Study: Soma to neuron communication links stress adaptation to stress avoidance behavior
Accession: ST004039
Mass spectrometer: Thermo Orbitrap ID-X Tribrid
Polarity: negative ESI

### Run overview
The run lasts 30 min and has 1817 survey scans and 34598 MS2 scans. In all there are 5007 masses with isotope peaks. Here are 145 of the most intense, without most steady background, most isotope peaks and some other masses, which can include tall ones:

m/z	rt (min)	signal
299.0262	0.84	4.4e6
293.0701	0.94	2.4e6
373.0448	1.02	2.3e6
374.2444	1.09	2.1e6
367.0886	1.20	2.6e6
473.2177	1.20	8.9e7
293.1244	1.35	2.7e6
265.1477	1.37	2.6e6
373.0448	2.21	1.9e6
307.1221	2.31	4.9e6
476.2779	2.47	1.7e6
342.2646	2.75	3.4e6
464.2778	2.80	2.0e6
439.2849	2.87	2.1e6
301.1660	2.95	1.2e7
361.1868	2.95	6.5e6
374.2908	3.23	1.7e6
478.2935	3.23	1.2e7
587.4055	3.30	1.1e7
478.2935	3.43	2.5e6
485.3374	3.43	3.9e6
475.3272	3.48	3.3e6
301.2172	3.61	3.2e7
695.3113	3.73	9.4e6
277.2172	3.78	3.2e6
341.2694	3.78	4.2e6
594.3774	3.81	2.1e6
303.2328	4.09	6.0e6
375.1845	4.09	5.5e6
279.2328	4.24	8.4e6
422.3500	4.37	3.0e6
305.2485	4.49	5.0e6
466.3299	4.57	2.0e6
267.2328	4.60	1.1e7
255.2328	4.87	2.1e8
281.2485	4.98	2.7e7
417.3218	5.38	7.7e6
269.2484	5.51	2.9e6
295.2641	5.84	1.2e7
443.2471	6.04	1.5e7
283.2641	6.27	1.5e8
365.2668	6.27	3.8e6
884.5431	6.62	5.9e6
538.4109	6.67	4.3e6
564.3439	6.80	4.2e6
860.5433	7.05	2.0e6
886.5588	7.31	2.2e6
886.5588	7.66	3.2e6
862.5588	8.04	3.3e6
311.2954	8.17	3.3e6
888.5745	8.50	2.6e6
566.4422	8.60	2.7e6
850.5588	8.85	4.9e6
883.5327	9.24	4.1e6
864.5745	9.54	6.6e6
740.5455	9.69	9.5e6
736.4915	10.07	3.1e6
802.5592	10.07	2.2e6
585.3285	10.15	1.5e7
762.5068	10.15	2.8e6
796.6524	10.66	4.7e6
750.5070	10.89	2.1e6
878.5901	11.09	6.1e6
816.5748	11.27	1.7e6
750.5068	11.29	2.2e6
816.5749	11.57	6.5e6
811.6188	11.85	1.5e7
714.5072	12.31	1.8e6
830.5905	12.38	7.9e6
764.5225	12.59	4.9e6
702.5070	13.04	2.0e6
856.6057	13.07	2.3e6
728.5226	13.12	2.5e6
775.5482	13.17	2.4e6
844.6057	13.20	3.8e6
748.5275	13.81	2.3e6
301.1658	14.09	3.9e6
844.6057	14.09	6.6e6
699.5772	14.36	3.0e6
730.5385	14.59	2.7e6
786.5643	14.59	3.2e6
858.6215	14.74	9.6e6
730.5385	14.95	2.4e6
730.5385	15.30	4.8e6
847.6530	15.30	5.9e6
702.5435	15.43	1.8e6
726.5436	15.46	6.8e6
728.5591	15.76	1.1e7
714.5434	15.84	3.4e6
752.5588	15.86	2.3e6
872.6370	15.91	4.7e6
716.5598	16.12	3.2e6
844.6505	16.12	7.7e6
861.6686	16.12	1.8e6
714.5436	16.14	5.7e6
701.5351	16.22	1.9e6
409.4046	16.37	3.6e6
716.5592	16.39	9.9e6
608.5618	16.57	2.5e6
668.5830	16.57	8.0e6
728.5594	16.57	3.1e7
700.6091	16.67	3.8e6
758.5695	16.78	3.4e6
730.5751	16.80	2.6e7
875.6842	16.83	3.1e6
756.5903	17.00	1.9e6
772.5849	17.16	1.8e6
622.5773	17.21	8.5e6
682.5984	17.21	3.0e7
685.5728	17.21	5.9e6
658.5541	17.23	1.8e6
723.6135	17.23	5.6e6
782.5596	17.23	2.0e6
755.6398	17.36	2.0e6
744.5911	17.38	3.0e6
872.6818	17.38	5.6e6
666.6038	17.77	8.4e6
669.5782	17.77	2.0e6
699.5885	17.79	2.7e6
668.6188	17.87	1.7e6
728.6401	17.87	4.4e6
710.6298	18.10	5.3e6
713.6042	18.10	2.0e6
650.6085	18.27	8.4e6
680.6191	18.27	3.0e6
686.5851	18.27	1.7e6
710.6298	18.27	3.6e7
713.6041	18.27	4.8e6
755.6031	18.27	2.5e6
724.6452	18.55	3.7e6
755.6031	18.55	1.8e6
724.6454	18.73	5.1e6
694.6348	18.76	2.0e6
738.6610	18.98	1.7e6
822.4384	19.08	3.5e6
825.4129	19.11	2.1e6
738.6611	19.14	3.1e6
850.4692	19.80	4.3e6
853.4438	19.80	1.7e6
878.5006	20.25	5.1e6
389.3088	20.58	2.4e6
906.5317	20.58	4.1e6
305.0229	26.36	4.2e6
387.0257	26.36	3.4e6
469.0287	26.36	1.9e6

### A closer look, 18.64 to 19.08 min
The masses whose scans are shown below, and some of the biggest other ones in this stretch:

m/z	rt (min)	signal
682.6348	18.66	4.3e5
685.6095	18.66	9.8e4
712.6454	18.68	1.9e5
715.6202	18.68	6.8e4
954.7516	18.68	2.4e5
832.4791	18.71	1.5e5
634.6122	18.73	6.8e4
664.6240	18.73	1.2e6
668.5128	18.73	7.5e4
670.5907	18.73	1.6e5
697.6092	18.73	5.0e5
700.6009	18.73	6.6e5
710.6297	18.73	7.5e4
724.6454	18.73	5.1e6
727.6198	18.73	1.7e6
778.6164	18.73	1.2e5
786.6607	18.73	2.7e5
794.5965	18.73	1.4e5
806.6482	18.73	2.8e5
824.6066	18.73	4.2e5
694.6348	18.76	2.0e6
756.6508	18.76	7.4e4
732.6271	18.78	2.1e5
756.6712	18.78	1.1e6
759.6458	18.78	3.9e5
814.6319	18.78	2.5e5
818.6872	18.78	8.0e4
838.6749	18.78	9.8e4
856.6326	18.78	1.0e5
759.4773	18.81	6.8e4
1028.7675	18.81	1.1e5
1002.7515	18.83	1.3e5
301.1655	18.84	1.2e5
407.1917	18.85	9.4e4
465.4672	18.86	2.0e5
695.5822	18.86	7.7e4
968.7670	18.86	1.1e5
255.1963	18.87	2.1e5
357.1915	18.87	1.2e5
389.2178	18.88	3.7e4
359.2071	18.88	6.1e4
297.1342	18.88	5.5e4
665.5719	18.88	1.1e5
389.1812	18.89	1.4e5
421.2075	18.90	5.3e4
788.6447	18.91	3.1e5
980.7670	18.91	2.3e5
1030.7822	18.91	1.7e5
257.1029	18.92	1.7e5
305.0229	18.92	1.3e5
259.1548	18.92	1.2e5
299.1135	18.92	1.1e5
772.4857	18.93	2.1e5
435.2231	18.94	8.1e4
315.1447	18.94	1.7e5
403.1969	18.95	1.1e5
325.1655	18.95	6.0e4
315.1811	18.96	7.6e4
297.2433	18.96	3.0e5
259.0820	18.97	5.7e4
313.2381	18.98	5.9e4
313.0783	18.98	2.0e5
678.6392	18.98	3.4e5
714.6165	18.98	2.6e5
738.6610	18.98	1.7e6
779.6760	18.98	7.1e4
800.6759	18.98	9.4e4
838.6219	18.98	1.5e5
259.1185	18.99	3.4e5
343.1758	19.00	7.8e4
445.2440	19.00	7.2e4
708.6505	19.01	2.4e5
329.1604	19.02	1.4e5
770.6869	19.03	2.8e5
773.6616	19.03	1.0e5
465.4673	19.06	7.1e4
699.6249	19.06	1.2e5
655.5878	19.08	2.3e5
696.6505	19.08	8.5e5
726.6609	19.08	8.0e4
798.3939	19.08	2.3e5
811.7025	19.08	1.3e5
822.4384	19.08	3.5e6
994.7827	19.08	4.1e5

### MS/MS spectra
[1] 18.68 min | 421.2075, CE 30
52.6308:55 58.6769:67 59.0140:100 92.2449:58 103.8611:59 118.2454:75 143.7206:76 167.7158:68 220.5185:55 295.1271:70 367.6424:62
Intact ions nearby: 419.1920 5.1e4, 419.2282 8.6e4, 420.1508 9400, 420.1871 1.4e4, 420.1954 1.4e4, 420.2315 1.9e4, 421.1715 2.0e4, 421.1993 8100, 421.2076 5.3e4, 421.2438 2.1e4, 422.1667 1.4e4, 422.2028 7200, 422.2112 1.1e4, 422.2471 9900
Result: Tentative composition C19H33O10-. Another ion of the same compound would help confirm this. Some main peaks are unassigned, so the spectrum may be mixed.

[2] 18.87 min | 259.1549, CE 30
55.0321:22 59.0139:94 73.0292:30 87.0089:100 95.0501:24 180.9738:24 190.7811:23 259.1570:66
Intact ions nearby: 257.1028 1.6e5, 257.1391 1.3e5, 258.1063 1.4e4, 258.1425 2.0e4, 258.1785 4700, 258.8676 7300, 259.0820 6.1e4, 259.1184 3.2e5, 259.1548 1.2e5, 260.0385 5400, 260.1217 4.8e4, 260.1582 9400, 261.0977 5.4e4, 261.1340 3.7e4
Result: The ion is C13H23O5-. Confidence 0.99.

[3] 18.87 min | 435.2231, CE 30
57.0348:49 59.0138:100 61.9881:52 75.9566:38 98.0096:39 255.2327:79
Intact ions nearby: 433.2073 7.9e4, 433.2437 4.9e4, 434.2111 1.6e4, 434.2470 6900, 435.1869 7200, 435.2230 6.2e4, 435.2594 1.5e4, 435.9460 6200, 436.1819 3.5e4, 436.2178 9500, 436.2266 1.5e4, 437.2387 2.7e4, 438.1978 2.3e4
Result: The ion is C20H35O10-. Another ion of the same compound would help confirm this. Confidence 0.93.

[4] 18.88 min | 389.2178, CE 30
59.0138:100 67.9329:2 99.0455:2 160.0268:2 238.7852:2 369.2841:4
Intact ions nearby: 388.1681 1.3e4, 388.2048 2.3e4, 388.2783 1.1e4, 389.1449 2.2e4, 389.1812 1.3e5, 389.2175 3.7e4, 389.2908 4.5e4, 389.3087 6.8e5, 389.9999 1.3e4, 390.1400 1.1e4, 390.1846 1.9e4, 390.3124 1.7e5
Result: The ion is C19H33O8-. Confidence 0.95.

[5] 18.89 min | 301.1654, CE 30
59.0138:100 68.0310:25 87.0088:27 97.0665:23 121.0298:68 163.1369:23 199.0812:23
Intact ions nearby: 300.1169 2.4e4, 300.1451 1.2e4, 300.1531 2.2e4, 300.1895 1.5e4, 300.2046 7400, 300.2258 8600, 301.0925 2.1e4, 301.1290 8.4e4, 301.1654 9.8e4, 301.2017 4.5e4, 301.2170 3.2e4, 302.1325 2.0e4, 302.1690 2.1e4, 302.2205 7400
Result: The ion is C15H25O6-. Confidence 0.99.

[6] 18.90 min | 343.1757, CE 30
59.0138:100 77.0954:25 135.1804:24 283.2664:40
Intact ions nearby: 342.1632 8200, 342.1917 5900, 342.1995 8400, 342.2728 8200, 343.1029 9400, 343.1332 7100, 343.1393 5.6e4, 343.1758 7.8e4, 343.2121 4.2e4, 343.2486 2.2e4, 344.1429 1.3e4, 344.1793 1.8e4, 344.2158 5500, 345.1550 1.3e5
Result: The ion is C17H27O7-. Confidence 0.94.

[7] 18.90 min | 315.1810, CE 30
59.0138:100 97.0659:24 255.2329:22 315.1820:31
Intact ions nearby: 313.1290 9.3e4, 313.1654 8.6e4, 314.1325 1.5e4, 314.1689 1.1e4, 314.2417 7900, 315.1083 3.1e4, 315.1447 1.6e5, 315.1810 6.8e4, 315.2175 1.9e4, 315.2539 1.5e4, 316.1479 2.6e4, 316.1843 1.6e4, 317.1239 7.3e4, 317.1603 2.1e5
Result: The ion is C16H27O6-. Confidence 0.91.

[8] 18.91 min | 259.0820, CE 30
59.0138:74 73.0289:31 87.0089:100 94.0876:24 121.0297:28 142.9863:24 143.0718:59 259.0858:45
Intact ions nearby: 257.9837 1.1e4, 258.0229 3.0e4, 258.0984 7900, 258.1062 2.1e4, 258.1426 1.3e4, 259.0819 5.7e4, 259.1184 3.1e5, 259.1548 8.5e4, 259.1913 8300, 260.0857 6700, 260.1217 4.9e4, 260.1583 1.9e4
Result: The ion is C11H15O7-. Confidence 0.99.

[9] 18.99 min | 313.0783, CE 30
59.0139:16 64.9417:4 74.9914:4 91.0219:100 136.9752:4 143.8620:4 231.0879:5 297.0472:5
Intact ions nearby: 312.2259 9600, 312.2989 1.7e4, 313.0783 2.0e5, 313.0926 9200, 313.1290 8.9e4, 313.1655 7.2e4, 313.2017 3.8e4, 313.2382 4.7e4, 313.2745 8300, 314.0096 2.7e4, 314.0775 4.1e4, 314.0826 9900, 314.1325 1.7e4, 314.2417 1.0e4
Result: Candidate ion formulas, none certain: C11H21O6S2- 0.85. Top candidate: [M-H]- of C11H22O6S2. The spectrum may be mixed.

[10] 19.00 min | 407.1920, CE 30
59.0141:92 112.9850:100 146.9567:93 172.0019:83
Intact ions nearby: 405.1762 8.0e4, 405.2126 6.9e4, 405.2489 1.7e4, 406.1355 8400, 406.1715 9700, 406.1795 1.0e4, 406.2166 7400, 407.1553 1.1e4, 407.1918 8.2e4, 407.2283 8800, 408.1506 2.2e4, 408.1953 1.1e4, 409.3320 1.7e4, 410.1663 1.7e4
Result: Tentative composition C18H31O10-. A better scan would help confirm this. Some main peaks are unassigned, so the spectrum may be mixed.

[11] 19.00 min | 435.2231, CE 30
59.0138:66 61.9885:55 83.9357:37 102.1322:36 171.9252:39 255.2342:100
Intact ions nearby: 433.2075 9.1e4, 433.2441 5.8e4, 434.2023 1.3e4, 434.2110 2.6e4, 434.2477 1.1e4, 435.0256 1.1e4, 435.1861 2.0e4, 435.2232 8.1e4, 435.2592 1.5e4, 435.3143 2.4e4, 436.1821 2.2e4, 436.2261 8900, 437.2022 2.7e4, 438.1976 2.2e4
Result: Tentative composition C20H35O10-. A better scan would help confirm this. Some main peaks are unassigned, so the spectrum may be mixed.

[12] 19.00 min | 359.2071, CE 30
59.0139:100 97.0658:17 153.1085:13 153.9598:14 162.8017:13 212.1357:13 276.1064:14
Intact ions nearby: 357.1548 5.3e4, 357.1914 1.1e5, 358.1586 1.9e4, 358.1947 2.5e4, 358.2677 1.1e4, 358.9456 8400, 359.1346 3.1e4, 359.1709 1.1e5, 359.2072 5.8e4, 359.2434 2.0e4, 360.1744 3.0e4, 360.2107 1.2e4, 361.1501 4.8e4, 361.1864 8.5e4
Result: Tentative composition C18H31O7-. Confidence 0.67. The spectrum may be mixed.

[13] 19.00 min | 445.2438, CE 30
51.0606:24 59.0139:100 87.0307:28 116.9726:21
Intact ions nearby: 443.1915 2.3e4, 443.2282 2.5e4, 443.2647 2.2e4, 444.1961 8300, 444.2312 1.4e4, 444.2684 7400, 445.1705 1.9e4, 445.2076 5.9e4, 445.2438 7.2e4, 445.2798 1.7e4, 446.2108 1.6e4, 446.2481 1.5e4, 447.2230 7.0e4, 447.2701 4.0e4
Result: Tentative composition C22H37O9-. A better scan would help confirm this. Confidence 0.74. The spectrum may be mixed.

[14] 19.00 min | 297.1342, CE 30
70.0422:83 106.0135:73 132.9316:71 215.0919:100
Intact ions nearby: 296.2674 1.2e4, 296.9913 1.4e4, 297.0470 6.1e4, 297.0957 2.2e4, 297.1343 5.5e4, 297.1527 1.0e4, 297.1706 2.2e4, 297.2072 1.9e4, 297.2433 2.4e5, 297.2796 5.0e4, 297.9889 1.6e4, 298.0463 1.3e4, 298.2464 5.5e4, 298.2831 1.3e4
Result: The ion is C15H21O6-. A better scan would help confirm this. Confidence 0.90. The spectrum may be mixed.

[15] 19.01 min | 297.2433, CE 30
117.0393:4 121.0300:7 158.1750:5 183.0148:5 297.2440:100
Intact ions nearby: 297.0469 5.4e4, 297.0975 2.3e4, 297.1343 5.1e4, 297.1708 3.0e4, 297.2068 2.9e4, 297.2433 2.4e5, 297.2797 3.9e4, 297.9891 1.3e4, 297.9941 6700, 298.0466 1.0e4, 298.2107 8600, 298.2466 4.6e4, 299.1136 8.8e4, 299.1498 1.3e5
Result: The ion is C18H33O3-. A better scan would help confirm this. The spectrum may be mixed.

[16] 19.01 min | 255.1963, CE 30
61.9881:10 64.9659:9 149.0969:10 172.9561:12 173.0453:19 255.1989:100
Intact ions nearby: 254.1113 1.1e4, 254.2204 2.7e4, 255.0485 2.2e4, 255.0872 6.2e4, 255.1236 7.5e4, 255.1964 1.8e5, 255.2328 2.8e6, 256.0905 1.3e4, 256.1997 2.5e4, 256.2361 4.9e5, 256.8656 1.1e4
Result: Tentative composition C15H27O3-. A better scan would help confirm this. The spectrum may be mixed.

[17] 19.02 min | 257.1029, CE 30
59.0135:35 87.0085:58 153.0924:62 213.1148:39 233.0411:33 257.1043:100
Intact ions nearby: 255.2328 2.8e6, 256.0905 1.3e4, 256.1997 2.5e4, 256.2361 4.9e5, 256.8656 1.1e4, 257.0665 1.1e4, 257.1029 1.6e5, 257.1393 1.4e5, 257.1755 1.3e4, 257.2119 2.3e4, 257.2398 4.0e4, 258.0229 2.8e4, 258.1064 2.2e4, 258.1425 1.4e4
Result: Tentative composition C12H17O6-. Confidence 0.81. The spectrum may be mixed.

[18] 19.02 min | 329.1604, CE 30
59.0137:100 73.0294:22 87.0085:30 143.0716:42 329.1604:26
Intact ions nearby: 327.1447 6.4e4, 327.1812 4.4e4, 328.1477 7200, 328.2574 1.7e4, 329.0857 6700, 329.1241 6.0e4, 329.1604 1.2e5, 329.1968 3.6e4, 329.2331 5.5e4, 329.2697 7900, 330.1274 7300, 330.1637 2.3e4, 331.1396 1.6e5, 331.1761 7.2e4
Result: Tentative composition C16H25O7-. A better scan would help confirm this. Confidence 0.85. The spectrum may be mixed.

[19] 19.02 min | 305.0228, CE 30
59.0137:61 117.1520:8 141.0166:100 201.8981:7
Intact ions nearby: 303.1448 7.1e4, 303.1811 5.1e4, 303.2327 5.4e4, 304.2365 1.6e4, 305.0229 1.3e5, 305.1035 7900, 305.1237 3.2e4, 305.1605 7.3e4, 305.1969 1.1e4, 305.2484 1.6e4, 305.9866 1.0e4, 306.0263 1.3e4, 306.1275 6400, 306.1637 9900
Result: Likely salt cluster ion: C8H12O8Na3-. A better scan would help confirm this. Confidence 0.95. The spectrum may be mixed.

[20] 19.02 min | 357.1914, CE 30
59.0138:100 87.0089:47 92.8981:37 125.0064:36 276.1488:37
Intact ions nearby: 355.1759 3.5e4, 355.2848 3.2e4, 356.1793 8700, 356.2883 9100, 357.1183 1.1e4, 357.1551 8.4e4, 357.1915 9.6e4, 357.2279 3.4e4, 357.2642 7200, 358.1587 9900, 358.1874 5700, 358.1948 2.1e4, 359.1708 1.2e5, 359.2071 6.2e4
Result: Tentative composition C18H29O7-. Confidence 0.85. The spectrum may be mixed.

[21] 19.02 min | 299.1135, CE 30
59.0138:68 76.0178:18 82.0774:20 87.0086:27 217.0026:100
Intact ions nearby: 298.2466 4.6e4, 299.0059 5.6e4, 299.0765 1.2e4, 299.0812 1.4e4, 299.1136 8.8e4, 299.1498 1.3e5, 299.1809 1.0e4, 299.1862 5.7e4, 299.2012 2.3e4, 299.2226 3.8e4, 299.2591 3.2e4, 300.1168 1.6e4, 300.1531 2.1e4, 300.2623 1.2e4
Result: Tentative composition C14H19O7-. A better scan would help confirm this. The spectrum may be mixed.

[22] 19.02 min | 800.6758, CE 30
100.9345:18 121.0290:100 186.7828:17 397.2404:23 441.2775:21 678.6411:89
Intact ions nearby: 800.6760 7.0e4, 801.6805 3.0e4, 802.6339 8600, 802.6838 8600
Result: Tentative composition C50H90NO6-. Another ion of the same compound would help confirm this. Confidence 0.60.

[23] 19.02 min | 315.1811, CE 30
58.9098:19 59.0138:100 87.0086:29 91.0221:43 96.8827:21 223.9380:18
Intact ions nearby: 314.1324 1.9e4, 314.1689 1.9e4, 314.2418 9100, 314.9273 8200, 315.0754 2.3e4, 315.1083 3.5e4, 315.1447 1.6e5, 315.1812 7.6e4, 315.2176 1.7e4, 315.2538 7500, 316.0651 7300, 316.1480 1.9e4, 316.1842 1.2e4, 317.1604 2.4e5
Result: Tentative composition C16H27O6-. A better scan would help confirm this. Confidence 0.88. The spectrum may be mixed.

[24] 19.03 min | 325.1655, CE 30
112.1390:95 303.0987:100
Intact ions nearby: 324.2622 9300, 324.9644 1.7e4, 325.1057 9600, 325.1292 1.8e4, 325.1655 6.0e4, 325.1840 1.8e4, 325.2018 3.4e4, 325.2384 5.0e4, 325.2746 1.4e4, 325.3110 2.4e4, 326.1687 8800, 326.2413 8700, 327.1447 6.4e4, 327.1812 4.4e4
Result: Tentative composition C17H25O6-. Another ion of the same compound would help confirm this. The spectrum may be mixed.

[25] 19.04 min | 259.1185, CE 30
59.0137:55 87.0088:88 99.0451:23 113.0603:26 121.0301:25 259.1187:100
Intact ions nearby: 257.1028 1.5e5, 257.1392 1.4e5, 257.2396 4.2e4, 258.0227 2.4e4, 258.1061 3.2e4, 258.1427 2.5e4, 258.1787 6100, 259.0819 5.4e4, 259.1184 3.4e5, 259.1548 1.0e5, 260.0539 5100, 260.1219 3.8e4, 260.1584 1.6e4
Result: C12H19O6-; most likely C12H20O6 as [M-H]-. No structure assigned. Confidence 0.72.

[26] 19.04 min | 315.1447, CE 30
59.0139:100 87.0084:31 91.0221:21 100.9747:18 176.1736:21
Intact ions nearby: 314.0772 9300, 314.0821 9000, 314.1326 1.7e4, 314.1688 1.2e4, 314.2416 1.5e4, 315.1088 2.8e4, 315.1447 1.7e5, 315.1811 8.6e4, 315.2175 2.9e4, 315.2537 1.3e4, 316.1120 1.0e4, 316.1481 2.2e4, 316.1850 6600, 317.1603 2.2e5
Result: The ion is C15H23O7-. A better scan would help confirm this. Confidence 0.93.

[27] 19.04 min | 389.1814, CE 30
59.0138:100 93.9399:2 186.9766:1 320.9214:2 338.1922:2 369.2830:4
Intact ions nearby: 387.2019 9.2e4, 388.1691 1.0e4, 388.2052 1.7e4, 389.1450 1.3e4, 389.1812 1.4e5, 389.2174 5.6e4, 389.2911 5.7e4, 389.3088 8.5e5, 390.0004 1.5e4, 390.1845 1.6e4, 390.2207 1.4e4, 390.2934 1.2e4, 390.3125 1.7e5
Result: Tentative composition C18H29O9-. Confidence 0.59. The spectrum may be mixed.

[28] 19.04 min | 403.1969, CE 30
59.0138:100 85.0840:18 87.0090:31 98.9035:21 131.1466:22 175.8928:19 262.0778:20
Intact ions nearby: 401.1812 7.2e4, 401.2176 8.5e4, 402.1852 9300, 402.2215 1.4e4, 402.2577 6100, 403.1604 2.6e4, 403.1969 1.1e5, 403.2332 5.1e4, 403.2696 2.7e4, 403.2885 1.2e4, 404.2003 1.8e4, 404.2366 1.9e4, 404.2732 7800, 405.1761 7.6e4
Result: The ion is C19H31O9-. A better scan would help confirm this. Confidence 0.94. The spectrum may be mixed.

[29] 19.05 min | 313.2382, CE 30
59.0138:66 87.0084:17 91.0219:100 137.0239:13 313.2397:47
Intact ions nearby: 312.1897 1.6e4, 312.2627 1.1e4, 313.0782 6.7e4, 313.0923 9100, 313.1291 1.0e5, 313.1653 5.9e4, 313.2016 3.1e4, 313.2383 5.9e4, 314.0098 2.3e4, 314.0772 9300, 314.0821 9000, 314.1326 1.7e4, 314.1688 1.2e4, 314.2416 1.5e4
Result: Tentative composition C18H33O4-. The spectrum may be mixed.

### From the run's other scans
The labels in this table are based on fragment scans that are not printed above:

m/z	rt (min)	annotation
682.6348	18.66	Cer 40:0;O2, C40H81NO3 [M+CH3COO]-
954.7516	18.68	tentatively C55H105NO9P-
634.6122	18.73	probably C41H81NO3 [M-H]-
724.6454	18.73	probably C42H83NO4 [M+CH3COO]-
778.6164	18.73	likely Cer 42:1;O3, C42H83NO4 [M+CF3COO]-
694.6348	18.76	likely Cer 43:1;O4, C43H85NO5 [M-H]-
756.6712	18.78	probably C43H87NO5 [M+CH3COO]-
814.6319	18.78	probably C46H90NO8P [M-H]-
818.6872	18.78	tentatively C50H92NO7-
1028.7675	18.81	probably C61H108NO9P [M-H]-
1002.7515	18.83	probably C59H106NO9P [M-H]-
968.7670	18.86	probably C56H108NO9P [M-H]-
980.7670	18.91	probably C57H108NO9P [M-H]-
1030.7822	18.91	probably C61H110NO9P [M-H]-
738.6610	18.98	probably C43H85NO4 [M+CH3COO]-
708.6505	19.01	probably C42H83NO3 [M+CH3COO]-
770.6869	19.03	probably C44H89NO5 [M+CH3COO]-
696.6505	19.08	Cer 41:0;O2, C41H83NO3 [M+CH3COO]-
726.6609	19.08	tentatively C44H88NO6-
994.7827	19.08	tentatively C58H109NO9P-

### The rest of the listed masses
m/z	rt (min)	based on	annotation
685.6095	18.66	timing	probably [M+NO3]- of the molecule that gives 682.6348 (Cer 40:0;O2)
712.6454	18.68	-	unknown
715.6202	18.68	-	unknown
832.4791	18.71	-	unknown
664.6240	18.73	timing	probably [M-H]- of the molecule that gives 778.6164 (likely Cer 42:1;O3)
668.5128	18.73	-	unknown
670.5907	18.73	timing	probably [M+Cl]- of the molecule that gives 634.6122 (C41H81NO3)
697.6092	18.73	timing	probably [M+NO3]- of the molecule that gives 634.6122 (C41H81NO3)
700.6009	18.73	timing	probably [M+Cl]- of the molecule that gives 778.6164 (likely Cer 42:1;O3)
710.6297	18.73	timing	probably [M+HCOO]- of the molecule that gives 778.6164 (likely Cer 42:1;O3)
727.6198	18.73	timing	probably [M+NO3]- of the molecule that gives 778.6164 (likely Cer 42:1;O3)
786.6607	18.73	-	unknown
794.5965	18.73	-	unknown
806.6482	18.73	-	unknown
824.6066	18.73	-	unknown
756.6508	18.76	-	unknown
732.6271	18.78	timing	probably [M+Cl]- of the molecule that gives 756.6712 (C43H87NO5)
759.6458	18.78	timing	probably [M+NO3]- of the molecule that gives 756.6712 (C43H87NO5)
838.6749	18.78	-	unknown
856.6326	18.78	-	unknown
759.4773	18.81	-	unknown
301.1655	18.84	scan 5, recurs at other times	C15H25O6- (perhaps background, or a peak's tail)
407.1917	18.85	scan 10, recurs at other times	tentatively C18H31O10- (the spectrum may be mixed) (perhaps background, or a peak's tail)
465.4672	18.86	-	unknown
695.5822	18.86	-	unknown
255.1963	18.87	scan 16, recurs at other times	tentatively C15H27O3- (the spectrum may be mixed) (perhaps background, or a peak's tail)
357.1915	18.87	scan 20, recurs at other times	tentatively C18H29O7- (the spectrum may be mixed) (perhaps background, or a peak's tail)
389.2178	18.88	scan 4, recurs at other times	C19H33O8- (perhaps background, or a peak's tail)
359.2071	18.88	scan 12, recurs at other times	tentatively C18H31O7- (the spectrum may be mixed) (perhaps background, or a peak's tail)
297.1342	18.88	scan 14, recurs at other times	probably C15H21O6- (the spectrum may be mixed) (perhaps background, or a peak's tail)
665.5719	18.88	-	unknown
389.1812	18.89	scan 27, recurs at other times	tentatively C18H29O9- (the spectrum may be mixed) (perhaps background, or a peak's tail)
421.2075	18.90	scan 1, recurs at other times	tentatively C19H33O10- (the spectrum may be mixed) (perhaps background, or a peak's tail)
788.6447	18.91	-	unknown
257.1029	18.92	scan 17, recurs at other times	tentatively C12H17O6- (the spectrum may be mixed) (perhaps background, or a peak's tail)
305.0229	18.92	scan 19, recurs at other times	probably a salt cluster ion (perhaps background, or a peak's tail)
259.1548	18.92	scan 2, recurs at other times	C13H23O5- (perhaps background, or a peak's tail)
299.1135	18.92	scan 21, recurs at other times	tentatively C14H19O7- (the spectrum may be mixed) (perhaps background, or a peak's tail)
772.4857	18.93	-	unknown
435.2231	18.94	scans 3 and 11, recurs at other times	probably C20H35O10- (perhaps background, or a peak's tail)
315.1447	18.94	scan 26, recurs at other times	probably C15H23O7- (perhaps background, or a peak's tail)
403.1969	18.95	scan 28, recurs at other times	probably C19H31O9- (the spectrum may be mixed) (perhaps background, or a peak's tail)
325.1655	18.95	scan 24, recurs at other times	tentatively C17H25O6- (the spectrum may be mixed) (perhaps background, or a peak's tail)
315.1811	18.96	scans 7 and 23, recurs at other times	C16H27O6- (perhaps background, or a peak's tail)
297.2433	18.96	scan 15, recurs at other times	probably C18H33O3- (the spectrum may be mixed) (perhaps background, or a peak's tail)
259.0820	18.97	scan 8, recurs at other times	C11H15O7- (perhaps background, or a peak's tail)
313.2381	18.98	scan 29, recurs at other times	tentatively C18H33O4- (the spectrum may be mixed) (perhaps background, or a peak's tail)
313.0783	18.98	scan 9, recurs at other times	unknown (perhaps background, or a peak's tail)
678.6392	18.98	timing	probably [M-H]- of the molecule that gives 738.6610 (C43H85NO4)
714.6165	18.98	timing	probably [M+Cl]- of the molecule that gives 738.6610 (C43H85NO4)
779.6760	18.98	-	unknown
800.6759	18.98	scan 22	tentatively C50H90NO6-
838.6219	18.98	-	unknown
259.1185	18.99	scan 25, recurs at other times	probably C12H20O6 [M-H]- (perhaps background, or a peak's tail)
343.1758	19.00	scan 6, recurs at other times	C17H27O7- (perhaps background, or a peak's tail)
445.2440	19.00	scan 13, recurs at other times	tentatively C22H37O9- (the spectrum may be mixed) (perhaps background, or a peak's tail)
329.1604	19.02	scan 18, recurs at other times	tentatively C16H25O7- (the spectrum may be mixed) (perhaps background, or a peak's tail)
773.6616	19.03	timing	probably [M+NO3]- of the molecule that gives 770.6869 (C44H89NO5)
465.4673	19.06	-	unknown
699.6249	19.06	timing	probably [M+NO3]- of the molecule that gives 696.6505 (Cer 41:0;O2)
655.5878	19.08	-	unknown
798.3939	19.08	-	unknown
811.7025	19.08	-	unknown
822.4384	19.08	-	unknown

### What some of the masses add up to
- At 18.66 min, 2 masses probably come from one molecule, Cer 40:0;O2 (C40H81NO3): 682.6348 [M+CH3COO]- and 685.6095 [M+NO3]-.
- At 18.73 min, 5 masses probably come from one molecule, likely Cer 42:1;O3 (C42H83NO4): 778.6164 [M+CF3COO]-, 664.6240 [M-H]-, 710.6297 [M+HCOO]-, 700.6009 [M+Cl]- and 727.6198 [M+NO3]-.
- At 18.73 min, 3 masses probably come from one molecule, C41H81NO3: 634.6122 [M-H]-, 670.5907 [M+Cl]- and 697.6092 [M+NO3]-.
- At 18.78 min, 3 masses probably come from one molecule, C43H87NO5: 756.6712 [M+CH3COO]-, 732.6271 [M+Cl]- and 759.6458 [M+NO3]-.
- At 18.98 min, 3 masses probably come from one molecule, C43H85NO4: 738.6610 [M+CH3COO]-, 678.6392 [M-H]- and 714.6165 [M+Cl]-.
- At 19.03 min, 2 masses probably come from one molecule, C44H89NO5: 770.6869 [M+CH3COO]- and 773.6616 [M+NO3]-.
- At 19.08 min, 2 masses probably come from one molecule, Cer 41:0;O2 (C41H83NO3): 696.6505 [M+CH3COO]- and 699.6249 [M+NO3]-.